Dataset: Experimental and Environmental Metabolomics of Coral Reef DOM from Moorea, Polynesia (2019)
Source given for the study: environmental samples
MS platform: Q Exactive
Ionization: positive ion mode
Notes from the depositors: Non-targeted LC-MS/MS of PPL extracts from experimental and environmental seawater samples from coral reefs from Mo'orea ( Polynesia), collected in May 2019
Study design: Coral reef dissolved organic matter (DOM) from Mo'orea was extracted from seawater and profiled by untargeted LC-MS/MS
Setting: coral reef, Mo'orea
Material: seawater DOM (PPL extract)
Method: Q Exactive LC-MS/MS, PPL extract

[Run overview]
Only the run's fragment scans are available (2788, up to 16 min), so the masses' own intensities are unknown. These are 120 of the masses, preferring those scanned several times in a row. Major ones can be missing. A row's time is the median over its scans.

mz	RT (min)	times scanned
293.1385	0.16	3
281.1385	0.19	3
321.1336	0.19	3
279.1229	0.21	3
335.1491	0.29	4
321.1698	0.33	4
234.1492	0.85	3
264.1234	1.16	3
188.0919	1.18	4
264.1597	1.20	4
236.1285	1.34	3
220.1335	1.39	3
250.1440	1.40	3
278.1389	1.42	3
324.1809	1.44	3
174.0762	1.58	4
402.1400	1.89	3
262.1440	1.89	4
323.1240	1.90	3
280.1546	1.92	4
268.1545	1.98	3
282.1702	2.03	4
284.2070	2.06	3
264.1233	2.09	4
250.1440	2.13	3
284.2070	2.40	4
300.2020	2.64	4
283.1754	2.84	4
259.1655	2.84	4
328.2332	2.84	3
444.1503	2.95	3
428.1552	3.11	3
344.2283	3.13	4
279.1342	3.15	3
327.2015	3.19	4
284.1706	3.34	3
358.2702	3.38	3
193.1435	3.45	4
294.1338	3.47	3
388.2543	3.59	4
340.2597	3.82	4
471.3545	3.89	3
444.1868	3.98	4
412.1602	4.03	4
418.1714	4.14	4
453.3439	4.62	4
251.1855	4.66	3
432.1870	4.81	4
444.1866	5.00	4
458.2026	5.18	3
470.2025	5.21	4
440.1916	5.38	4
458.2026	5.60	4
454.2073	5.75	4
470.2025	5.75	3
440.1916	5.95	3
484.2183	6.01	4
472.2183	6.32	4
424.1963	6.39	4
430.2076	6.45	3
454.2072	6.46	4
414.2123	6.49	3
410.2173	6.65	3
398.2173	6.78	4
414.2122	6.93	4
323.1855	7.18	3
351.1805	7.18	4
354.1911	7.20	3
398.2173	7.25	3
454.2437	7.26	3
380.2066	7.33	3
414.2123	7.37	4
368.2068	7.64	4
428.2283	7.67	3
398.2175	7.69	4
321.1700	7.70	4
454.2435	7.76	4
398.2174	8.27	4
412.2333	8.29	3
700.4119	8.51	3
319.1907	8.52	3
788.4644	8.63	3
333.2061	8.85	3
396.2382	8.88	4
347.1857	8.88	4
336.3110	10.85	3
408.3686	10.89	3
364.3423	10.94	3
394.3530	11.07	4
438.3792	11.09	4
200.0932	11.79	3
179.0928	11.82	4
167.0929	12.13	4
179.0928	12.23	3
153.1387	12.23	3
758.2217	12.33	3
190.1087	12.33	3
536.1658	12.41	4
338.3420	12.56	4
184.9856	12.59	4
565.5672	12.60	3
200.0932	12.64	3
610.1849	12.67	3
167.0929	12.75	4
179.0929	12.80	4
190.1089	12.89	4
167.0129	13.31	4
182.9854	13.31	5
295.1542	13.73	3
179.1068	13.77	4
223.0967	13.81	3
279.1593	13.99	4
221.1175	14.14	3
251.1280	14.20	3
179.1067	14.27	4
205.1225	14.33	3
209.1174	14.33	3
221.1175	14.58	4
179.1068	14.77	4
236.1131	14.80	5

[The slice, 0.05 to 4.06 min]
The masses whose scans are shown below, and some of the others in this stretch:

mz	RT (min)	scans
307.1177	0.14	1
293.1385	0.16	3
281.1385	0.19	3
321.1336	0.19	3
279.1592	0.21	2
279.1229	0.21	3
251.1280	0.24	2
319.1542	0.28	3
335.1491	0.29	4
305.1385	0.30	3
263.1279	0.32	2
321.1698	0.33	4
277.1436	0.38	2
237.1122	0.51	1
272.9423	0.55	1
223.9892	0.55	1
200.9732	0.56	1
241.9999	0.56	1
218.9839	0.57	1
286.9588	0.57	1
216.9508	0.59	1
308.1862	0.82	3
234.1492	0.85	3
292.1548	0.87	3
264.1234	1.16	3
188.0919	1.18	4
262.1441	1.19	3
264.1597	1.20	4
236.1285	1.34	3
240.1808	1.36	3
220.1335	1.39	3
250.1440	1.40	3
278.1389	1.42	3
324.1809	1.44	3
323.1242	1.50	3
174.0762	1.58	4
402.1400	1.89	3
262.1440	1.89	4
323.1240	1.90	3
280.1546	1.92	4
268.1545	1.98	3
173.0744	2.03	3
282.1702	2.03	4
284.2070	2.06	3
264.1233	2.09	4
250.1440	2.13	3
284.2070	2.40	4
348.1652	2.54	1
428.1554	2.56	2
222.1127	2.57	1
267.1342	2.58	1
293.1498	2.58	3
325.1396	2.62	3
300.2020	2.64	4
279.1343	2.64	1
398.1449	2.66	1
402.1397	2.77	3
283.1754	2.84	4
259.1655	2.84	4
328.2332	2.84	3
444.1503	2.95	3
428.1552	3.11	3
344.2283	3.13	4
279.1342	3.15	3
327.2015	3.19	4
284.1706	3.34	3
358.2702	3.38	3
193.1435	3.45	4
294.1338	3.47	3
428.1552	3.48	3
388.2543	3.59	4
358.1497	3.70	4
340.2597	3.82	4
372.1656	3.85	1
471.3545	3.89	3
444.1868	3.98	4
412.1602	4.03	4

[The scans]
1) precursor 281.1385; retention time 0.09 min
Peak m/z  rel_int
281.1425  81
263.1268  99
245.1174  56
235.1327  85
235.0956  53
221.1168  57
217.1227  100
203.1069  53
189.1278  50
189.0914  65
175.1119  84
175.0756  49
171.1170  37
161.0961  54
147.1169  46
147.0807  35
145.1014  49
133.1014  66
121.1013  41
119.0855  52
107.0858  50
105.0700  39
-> Precursor loses 2 H2O to 245.1174, CH2O2 to 235.1327, C2H4O2 to 221.1168, CH2O2 + H2O to 217.1227. By mass alone: 171.1170 C13H15+, 147.1169 C11H15+, 145.1014 C11H13+, 133.1014 C10H13+, 121.1013 C9H13+, 119.0855 C9H11+, 107.0858 C8H11+, 105.0700 C8H9+. No formula scored well. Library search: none.

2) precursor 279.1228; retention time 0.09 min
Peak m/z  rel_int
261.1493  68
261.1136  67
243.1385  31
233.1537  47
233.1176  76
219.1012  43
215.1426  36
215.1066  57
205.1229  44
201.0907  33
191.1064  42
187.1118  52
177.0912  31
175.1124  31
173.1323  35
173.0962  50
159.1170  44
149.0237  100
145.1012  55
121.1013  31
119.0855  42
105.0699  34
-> Precursor loses H2O to 261.1136, CH2O2 to 233.1176, CH2O2 + H2O to 215.1066, C2H2O3 to 205.1229. By mass alone: 173.1323 C13H17+, 159.1170 C12H15+, 145.1012 C11H13+, 121.1013 C9H13+, 119.0855 C9H11+, 105.0699 C8H9+. No formula scored well. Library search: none.

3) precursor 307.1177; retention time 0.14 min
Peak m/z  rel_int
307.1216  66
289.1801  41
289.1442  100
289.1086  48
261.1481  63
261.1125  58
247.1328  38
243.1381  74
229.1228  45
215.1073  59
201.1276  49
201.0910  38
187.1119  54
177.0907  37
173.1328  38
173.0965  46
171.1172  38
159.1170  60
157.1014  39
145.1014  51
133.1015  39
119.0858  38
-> Precursor loses CH2O2 to 261.1125. By mass alone: 173.1328 C13H17+, 171.1172 C13H15+, 159.1170 C12H15+, 157.1014 C12H13+, 145.1014 C11H13+, 133.1015 C10H13+, 119.0858 C9H11+. No formula scored well. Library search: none.

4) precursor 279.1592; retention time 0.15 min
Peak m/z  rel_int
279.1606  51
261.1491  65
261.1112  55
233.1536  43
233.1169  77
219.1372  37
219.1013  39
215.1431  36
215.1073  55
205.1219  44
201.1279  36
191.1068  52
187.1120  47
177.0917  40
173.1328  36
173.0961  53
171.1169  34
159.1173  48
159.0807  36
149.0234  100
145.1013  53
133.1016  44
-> C16H23O4+; most likely C16H22O4 as [M+H]+. No structure assigned.
Assigned peaks: 279.1606: C16H23O4+ (precursor) | 261.1491: C16H21O3+ loss of H2O | 233.1536: C15H21O2+ loss of CH2O2 | 233.1169: C14H17O3+ loss of C2H6O | 219.1372: C14H19O2+ loss of C2H4O2 | 219.1013: C13H15O3+ loss of C3H8O | 215.1431: C15H19O+ loss of CH2O2 + H2O | 215.1073: C14H15O2+ | 205.1219: C13H17O2+ loss of C3H6O2 | 201.1279: C14H17O+ loss of C2H6O3 | 191.1068: C12H15O2+ loss of C4H8O2 | 187.1120: C13H15O+ loss of C3H8O3 | 177.0917: C11H13O2+ | 173.1328: C13H17+ | 173.0961: C12H13O+ | 171.1169: C13H15+ | 159.1173: C12H15+ | 159.0807: C11H11O+ | 149.0234: C8H5O3+ | 145.1013: C11H13+ | 133.1016: C10H13+

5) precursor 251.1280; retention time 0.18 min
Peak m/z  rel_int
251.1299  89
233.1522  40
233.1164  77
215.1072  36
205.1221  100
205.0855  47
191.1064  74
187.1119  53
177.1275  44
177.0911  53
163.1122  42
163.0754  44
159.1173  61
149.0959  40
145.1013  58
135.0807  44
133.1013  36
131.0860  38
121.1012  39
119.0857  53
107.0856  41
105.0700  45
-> Precursor loses H2O to 233.1164, CH2O2 to 205.1221, C2H4O2 to 191.1064, C5H8O4 to 119.0857. By mass alone: 163.1122 C11H15O+, 159.1173 C12H15+, 149.0959 C10H13O+, 145.1013 C11H13+, 135.0807 C9H11O+, 133.1013 C10H13+, 131.0860 C10H11+, 121.1012 C9H13+, 119.0857 C9H11+, 107.0856 C8H11+, 105.0700 C8H9+. No formula scored well. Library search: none.

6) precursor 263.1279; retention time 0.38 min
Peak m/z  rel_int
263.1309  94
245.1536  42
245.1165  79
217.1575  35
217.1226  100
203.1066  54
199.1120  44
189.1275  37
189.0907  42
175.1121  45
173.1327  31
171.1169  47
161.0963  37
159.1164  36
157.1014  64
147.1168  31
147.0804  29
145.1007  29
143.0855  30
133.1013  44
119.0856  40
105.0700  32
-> Precursor loses H2O to 245.1165, CH2O2 to 217.1226, C2H4O2 to 203.1066, CH2O2 + H2O to 199.1120. By mass alone: 173.1327 C13H17+, 171.1169 C13H15+, 157.1014 C12H13+, 147.1168 C11H15+, 143.0855 C11H11+, 133.1013 C10H13+, 119.0856 C9H11+, 105.0700 C8H9+. No formula scored well. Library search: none.

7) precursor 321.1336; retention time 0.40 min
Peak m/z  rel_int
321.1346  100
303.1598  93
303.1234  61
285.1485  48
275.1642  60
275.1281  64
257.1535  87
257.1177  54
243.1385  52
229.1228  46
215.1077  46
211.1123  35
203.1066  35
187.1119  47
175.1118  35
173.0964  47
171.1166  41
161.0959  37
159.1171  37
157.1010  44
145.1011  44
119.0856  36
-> C17H21O6+; most likely C17H20O6 as [M+H]+. No structure assigned.
Assigned peaks: 321.1346: C17H21O6+ (precursor) | 303.1234: C17H19O5+ loss of H2O | 275.1281: C16H19O4+ loss of CH2O2 | 257.1177: C16H17O3+ loss of CH2O2 + H2O | 243.1385: C16H19O2+ loss of CH2O4 | 229.1228: C15H17O2+ loss of C2H4O4 | 215.1077: C14H15O2+ | 211.1123: C15H15O+ | 203.1066: C13H15O2+ | 187.1119: C13H15O+ | 175.1118: C12H15O+ | 173.0964: C12H13O+ | 171.1166: C13H15+ | 161.0959: C11H13O+ | 159.1171: C12H15+ | 157.1010: C12H13+ | 145.1011: C11H13+ | 119.0856: C9H11+

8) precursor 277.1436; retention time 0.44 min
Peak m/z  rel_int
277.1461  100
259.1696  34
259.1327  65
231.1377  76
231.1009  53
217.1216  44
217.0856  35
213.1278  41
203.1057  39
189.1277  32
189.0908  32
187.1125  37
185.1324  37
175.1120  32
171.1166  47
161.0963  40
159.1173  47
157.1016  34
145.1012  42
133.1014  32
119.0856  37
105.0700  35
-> Precursor loses H2O to 259.1327, CH2O2 to 231.1377, C2H6O to 231.1009, C2H4O2 to 217.1216. By mass alone: 171.1166 C13H15+, 159.1173 C12H15+, 157.1016 C12H13+, 145.1012 C11H13+, 133.1014 C10H13+, 119.0856 C9H11+, 105.0700 C8H9+. No formula scored well. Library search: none.

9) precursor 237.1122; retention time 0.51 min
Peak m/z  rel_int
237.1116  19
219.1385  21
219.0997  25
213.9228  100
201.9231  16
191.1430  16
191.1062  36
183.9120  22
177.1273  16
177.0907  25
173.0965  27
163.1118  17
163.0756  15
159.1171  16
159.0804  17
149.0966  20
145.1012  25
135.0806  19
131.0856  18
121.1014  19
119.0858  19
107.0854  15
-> C13H17O4+; most likely C13H16O4 as [M+H]+. No structure assigned.
Assigned peaks: 237.1116: C13H17O4+ (precursor) | 191.1062: C12H15O2+ loss of CH2O2 | 177.0907: C11H13O2+ loss of C2H4O2 | 173.0965: C12H13O+ loss of CH2O2 + H2O | 163.1118: C11H15O+ loss of C2H2O3 | 163.0756: C10H11O2+ loss of C3H6O2 | 159.1171: C12H15+ loss of CH2O4 | 159.0804: C11H11O+ loss of C2H6O3 | 149.0966: C10H13O+ loss of C3H4O3 | 145.1012: C11H13+ loss of C2H4O4 | 135.0806: C9H11O+ | 131.0856: C10H11+ | 121.1014: C9H13+ | 119.0858: C9H11+ | 107.0854: C8H11+

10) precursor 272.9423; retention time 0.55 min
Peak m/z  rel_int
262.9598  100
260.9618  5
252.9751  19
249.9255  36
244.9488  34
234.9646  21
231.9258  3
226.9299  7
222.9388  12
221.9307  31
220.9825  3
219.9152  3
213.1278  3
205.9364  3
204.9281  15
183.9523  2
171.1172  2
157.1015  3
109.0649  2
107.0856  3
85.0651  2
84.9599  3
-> Reads as inorganic or metal-containing ion.

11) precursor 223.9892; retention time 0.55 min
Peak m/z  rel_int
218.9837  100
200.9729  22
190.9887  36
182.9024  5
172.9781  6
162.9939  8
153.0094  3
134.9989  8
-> Reads as metal adduct ion.

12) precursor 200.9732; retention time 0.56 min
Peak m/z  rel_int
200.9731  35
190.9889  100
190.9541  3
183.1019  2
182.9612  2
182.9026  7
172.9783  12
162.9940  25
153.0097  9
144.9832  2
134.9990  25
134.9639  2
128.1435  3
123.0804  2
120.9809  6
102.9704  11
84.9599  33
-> Reads as calcium adduct ion (CaC8H3NO3+).

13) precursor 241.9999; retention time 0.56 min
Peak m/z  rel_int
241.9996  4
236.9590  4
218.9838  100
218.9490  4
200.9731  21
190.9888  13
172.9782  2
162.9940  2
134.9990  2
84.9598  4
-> Reads as inorganic or metal-containing ion.

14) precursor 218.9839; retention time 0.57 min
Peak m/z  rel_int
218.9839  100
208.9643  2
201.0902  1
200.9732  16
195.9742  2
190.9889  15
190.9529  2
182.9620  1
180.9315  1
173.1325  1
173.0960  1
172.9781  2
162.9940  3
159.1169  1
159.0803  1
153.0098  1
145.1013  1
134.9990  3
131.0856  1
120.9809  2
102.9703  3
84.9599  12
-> Reads as calcium adduct ion (CaC8H5NO4+).

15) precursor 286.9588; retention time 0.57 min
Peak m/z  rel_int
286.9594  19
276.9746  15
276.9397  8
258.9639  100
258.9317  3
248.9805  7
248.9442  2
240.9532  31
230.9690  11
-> Reads as inorganic or metal-containing ion.

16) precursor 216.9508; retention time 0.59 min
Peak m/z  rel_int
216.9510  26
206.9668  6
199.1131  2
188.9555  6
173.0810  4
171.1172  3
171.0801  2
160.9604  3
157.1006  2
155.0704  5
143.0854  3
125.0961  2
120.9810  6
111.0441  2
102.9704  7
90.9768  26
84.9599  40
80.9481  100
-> Reads as inorganic or metal-containing ion.

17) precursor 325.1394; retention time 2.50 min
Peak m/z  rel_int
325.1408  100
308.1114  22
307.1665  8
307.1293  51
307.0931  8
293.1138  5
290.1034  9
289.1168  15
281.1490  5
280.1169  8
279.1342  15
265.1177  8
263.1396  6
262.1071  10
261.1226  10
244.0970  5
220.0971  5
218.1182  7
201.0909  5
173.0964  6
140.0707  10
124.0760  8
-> Composition C15H21N2O6+; not identified further.
Assigned peaks: 325.1408: C15H21N2O6+ (precursor) | 307.1293: C15H19N2O5+ loss of H2O | 293.1138: C14H17N2O5+ loss of CH4O | 290.1034: C15H16NO5+ loss of H2O + NH3 | 281.1490: C14H21N2O4+ loss of CO2 | 279.1342: C14H19N2O4+ loss of CH2O2 | 265.1177: C13H17N2O4+ loss of C2H4O2 | 263.1396: C14H19N2O3+ loss of CH2O3 | 262.1071: C14H16NO4+ loss of CH5NO2 | 244.0970: C14H14NO3+ | 220.0971: C12H14NO3+ | 218.1182: C13H16NO2+ | 201.0909: C13H13O2+ | 173.0964: C12H13O+ | 140.0707: C7H10NO2+ | 124.0760: C7H10NO+

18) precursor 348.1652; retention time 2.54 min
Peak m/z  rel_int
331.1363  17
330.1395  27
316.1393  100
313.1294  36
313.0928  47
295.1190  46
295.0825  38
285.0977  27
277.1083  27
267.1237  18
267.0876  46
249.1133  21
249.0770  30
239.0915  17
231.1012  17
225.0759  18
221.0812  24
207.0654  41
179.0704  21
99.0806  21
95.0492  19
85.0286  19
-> Composition C15H26NO8+; not identified further.
Assigned peaks: 316.1393: C14H22NO7+ loss of CH4O | 313.1294: C15H21O7+ loss of H2O + NH3 | 285.0977: C13H17O7+ | 277.1083: C15H17O5+ | 267.1237: C14H19O5+ | 249.1133: C14H17O4+ | 239.0915: C12H15O5+ | 231.1012: C14H15O3+ | 221.0812: C12H13O4+ | 179.0704: C10H11O3+ | 99.0806: C6H11O+ | 95.0492: C6H7O+ | 85.0286: C4H5O2+

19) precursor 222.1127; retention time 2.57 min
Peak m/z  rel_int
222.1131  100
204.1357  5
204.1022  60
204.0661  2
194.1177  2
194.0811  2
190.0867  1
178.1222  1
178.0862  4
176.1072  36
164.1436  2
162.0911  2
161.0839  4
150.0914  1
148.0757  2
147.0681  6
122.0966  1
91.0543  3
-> C12H16NO3+; most likely C12H15NO3 as [M+H]+. No structure assigned.
Assigned peaks: 222.1131: C12H16NO3+ (precursor) | 204.1022: C12H14NO2+ loss of H2O | 178.0862: C10H12NO2+ loss of C2H4O | 176.1072: C11H14NO+ loss of CH2O2 | 148.0757: C9H10NO+ loss of C3H6O2 | 147.0681: C9H9NO+• | 91.0543: C7H7+

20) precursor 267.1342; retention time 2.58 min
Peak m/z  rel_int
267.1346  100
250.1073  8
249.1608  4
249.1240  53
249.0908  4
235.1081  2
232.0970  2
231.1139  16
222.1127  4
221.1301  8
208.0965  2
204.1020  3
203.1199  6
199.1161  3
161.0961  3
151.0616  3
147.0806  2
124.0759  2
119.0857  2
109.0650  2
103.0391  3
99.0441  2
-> Composition C13H19N2O4+; not identified further.
Assigned peaks: 267.1346: C13H19N2O4+ (precursor) | 250.1073: C13H16NO4+ loss of NH3 | 249.1240: C13H17N2O3+ loss of H2O | 235.1081: C12H15N2O3+ loss of CH4O | 232.0970: C13H14NO3+ loss of H2O + NH3 | 231.1139: C13H15N2O2+ loss of 2 H2O | 222.1127: C12H16NO3+ loss of CH3NO | 204.1020: C12H14NO2+ loss of CH5NO2 | 161.0961: C11H13O+ | 147.0806: C10H11O+ | 103.0391: C4H7O3+ | 99.0441: C5H7O2+

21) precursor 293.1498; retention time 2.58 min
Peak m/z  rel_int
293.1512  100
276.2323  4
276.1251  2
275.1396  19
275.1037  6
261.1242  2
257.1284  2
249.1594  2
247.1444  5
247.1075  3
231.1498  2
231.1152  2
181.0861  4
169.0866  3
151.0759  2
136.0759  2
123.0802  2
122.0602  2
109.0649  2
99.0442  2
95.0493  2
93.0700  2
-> C15H21N2O4+; most likely C15H20N2O4 as [M+H]+. No structure assigned.
Assigned peaks: 293.1512: C15H21N2O4+ (precursor) | 275.1396: C15H19N2O3+ loss of H2O | 261.1242: C14H17N2O3+ loss of CH4O | 257.1284: C15H17N2O2+ loss of 2 H2O | 249.1594: C14H21N2O2+ loss of CO2 | 247.1444: C14H19N2O2+ loss of CH2O2 | 247.1075: C13H15N2O3+ loss of C2H6O | 231.1498: C14H19N2O+ loss of CH2O3 | 181.0861: C10H13O3+ | 169.0866: C9H13O3+ | 151.0759: C9H11O2+ | 136.0759: C8H10NO+ | 123.0802: C8H11O+ | 122.0602: C7H8NO+ | 109.0649: C7H9O+ | 99.0442: C5H7O2+ | 95.0493: C6H7O+ | 93.0700: C7H9+

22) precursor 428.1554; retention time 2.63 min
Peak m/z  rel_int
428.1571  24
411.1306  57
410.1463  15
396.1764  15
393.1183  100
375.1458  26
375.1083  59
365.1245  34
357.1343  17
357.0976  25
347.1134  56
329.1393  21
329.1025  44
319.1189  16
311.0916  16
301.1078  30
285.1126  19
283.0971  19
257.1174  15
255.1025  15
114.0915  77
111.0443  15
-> Composition C19H26NO10+; not identified further.
Assigned peaks: 428.1571: C19H26NO10+ (precursor) | 393.1183: C19H21O9+ loss of H2O + NH3 | 375.1083: C19H19O8+ loss of 2 H2O + NH3 | 365.1245: C18H21O8+ loss of CH5NO2 | 357.0976: C19H17O7+ | 347.1134: C18H19O7+ | 329.1025: C18H17O6+ | 319.1189: C17H19O6+ | 311.0916: C18H15O5+ | 301.1078: C17H17O5+ | 285.1126: C17H17O4+ | 283.0971: C17H15O4+ | 257.1174: C16H17O3+ | 255.1025: C16H15O3+ | 111.0443: C6H7O2+

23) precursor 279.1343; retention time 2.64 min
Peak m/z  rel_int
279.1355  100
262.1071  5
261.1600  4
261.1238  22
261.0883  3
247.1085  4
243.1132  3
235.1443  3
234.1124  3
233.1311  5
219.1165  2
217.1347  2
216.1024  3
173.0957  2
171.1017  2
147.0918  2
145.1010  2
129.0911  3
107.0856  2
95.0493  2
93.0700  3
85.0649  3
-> Tentative composition C14H19N2O4+.
Assigned peaks: 279.1355: C14H19N2O4+ (precursor) | 262.1071: C14H16NO4+ loss of NH3 | 261.1238: C14H17N2O3+ loss of H2O | 247.1085: C13H15N2O3+ loss of CH4O | 243.1132: C14H15N2O2+ loss of 2 H2O | 235.1443: C13H19N2O2+ loss of CO2 | 234.1124: C13H16NO3+ loss of CH3NO | 217.1347: C13H17N2O+ loss of CH2O3 | 216.1024: C13H14NO2+ loss of CH5NO2 | 173.0957: C12H13O+ | 171.1017: C9H15O3+ | 147.0918: C9H11N2+ | 145.1010: C11H13+ | 129.0911: C7H13O2+ | 107.0856: C8H11+ | 95.0493: C6H7O+ | 93.0700: C7H9+ | 85.0649: C5H9O+

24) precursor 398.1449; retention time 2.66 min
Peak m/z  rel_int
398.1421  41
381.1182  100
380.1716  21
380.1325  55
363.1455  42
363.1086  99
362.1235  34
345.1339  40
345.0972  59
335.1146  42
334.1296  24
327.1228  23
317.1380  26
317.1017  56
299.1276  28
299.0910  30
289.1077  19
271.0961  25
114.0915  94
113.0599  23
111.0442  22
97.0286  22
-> Composition C18H24NO9+; not identified further.
Assigned peaks: 398.1421: C18H24NO9+ (precursor) | 381.1182: C18H21O9+ loss of NH3 | 363.1086: C18H19O8+ loss of H2O + NH3 | 362.1235: C18H20NO7+ loss of 2 H2O | 345.0972: C18H17O7+ loss of 2 H2O + NH3 | 334.1296: C17H20NO6+ loss of CH2O2 + H2O | 317.1017: C17H17O6+ | 299.0910: C17H15O5+ | 289.1077: C16H17O5+ | 271.0961: C16H15O4+ | 113.0599: C6H9O2+ | 111.0442: C6H7O2+ | 97.0286: C5H5O2+

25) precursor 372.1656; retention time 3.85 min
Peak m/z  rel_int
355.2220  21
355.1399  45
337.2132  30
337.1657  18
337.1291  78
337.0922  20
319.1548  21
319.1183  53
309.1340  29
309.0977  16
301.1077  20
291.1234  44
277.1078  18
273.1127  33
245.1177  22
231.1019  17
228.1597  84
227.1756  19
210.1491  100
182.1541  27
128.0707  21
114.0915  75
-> Composition C17H26NO8+; not identified further.
Assigned peaks: 355.1399: C17H23O8+ loss of NH3 | 337.1291: C17H21O7+ loss of H2O + NH3 | 319.1183: C17H19O6+ loss of 2 H2O + NH3 | 309.1340: C16H21O6+ loss of CH5NO2 | 309.0977: C15H17O7+ | 301.1077: C17H17O5+ | 291.1234: C16H19O5+ | 277.1078: C15H17O5+ | 273.1127: C16H17O4+ | 245.1177: C15H17O3+ | 231.1019: C14H15O3+ | 228.1597: C12H22NO3+ | 210.1491: C12H20NO2+ | 182.1541: C11H20NO+

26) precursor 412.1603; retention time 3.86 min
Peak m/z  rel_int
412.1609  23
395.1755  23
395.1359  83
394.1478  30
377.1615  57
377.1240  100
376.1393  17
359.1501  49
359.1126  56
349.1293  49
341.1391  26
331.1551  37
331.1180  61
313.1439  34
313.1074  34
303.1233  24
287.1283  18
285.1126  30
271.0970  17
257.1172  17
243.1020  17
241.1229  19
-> C19H26NO9+; most likely C19H22O9 as [M+NH4]+. No structure assigned.
Assigned peaks: 412.1609: C19H26NO9+ (precursor) | 377.1240: C19H21O8+ loss of H2O + NH3 | 376.1393: C19H22NO7+ loss of 2 H2O | 359.1126: C19H19O7+ loss of 2 H2O + NH3 | 349.1293: C18H21O7+ loss of CH5NO2 | 331.1180: C18H19O6+ | 313.1074: C18H17O5+ | 303.1233: C17H19O5+ | 287.1283: C17H19O4+ | 285.1126: C17H17O4+ | 271.0970: C16H15O4+ | 257.1172: C16H17O3+ | 243.1020: C15H15O3+ | 241.1229: C16H17O2+

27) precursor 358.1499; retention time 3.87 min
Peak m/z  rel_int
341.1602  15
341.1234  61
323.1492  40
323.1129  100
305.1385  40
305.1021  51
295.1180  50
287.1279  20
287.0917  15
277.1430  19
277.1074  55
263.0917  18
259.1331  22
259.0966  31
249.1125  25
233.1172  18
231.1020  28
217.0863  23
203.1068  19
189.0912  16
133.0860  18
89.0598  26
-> Composition C16H24NO8+; not identified further.
Assigned peaks: 341.1234: C16H21O8+ loss of NH3 | 323.1129: C16H19O7+ loss of H2O + NH3 | 305.1021: C16H17O6+ loss of 2 H2O + NH3 | 295.1180: C15H19O6+ loss of CH5NO2 | 287.0917: C16H15O5+ | 277.1074: C15H17O5+ | 263.0917: C14H15O5+ | 259.0966: C15H15O4+ | 249.1125: C14H17O4+ | 233.1172: C14H17O3+ | 231.1020: C14H15O3+ | 217.0863: C13H13O3+ | 203.1068: C13H15O2+ | 189.0912: C12H13O2+ | 133.0860: C6H13O3+ | 89.0598: C4H9O2+

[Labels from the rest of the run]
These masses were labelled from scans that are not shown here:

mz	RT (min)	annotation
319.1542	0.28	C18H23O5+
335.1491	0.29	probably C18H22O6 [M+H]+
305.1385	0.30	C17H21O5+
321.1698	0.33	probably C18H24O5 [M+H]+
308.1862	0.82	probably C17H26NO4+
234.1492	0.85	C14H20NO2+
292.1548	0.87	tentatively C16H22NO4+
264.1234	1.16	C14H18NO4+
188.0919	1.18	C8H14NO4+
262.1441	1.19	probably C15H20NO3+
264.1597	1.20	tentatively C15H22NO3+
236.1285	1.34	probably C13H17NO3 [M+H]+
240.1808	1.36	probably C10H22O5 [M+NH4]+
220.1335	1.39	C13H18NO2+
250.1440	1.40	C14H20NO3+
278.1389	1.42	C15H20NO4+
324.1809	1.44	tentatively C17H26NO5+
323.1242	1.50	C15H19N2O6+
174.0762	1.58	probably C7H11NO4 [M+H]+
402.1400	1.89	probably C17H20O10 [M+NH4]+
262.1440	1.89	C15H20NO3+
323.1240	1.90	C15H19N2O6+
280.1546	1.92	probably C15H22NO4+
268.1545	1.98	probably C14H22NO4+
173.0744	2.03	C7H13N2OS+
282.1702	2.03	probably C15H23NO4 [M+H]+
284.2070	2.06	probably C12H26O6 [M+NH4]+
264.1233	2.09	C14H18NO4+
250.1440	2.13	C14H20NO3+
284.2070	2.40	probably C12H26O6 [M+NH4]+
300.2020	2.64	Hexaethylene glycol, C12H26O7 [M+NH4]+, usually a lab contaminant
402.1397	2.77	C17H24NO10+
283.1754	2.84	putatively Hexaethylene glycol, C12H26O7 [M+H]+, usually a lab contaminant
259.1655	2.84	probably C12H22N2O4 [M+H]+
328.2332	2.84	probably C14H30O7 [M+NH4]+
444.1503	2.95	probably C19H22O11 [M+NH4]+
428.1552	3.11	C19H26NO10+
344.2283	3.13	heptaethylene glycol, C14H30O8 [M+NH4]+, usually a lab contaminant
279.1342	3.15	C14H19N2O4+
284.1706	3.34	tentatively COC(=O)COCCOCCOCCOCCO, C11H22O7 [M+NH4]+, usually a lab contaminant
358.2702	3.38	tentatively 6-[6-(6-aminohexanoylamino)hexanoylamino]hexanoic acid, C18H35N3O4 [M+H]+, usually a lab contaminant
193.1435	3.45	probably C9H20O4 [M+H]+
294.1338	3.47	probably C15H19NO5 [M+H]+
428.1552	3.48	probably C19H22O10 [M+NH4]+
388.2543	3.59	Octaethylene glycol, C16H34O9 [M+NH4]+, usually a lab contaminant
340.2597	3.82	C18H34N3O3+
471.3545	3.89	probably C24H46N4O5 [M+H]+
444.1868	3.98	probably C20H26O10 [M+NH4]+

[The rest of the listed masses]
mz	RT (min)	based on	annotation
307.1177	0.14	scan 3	unknown
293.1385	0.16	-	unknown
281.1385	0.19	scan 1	unknown
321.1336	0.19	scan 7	probably C17H20O6 [M+H]+
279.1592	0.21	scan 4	probably C16H22O4 [M+H]+
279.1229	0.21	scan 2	unknown
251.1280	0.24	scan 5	unknown
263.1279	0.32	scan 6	unknown
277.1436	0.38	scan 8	unknown
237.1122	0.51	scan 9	probably C13H16O4 [M+H]+
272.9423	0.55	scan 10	probably an inorganic or metal-containing ion
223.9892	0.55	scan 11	probably a metal adduct ion
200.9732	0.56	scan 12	probably a calcium adduct ion
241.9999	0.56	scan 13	probably an inorganic or metal-containing ion
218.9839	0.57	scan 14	probably a calcium adduct ion
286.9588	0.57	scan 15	probably an inorganic or metal-containing ion
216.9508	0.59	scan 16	probably an inorganic or metal-containing ion
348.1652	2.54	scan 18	C15H26NO8+
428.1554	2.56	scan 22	C19H26NO10+
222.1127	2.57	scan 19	probably C12H15NO3 [M+H]+
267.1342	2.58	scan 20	C13H19N2O4+
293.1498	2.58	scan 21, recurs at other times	probably C15H20N2O4 [M+H]+ (perhaps background, or a peak's tail)
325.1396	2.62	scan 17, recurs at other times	C15H21N2O6+ (perhaps background, or a peak's tail)
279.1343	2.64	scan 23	tentatively C14H19N2O4+
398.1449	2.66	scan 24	C18H24NO9+
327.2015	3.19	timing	probably [M+H]+ of the molecule that gives 344.2283 (heptaethylene glycol), usually a lab contaminant
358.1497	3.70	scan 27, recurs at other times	C16H24NO8+ (perhaps background, or a peak's tail)
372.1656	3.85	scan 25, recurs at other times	C17H26NO8+ (perhaps background, or a peak's tail)
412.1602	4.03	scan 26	probably C19H22O9 [M+NH4]+

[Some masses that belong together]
- At 3.13 min, 2 masses probably come from one molecule, heptaethylene glycol (C14H30O8), usually a lab contaminant: 344.2283 [M+NH4]+ and 327.2015 [M+H]+.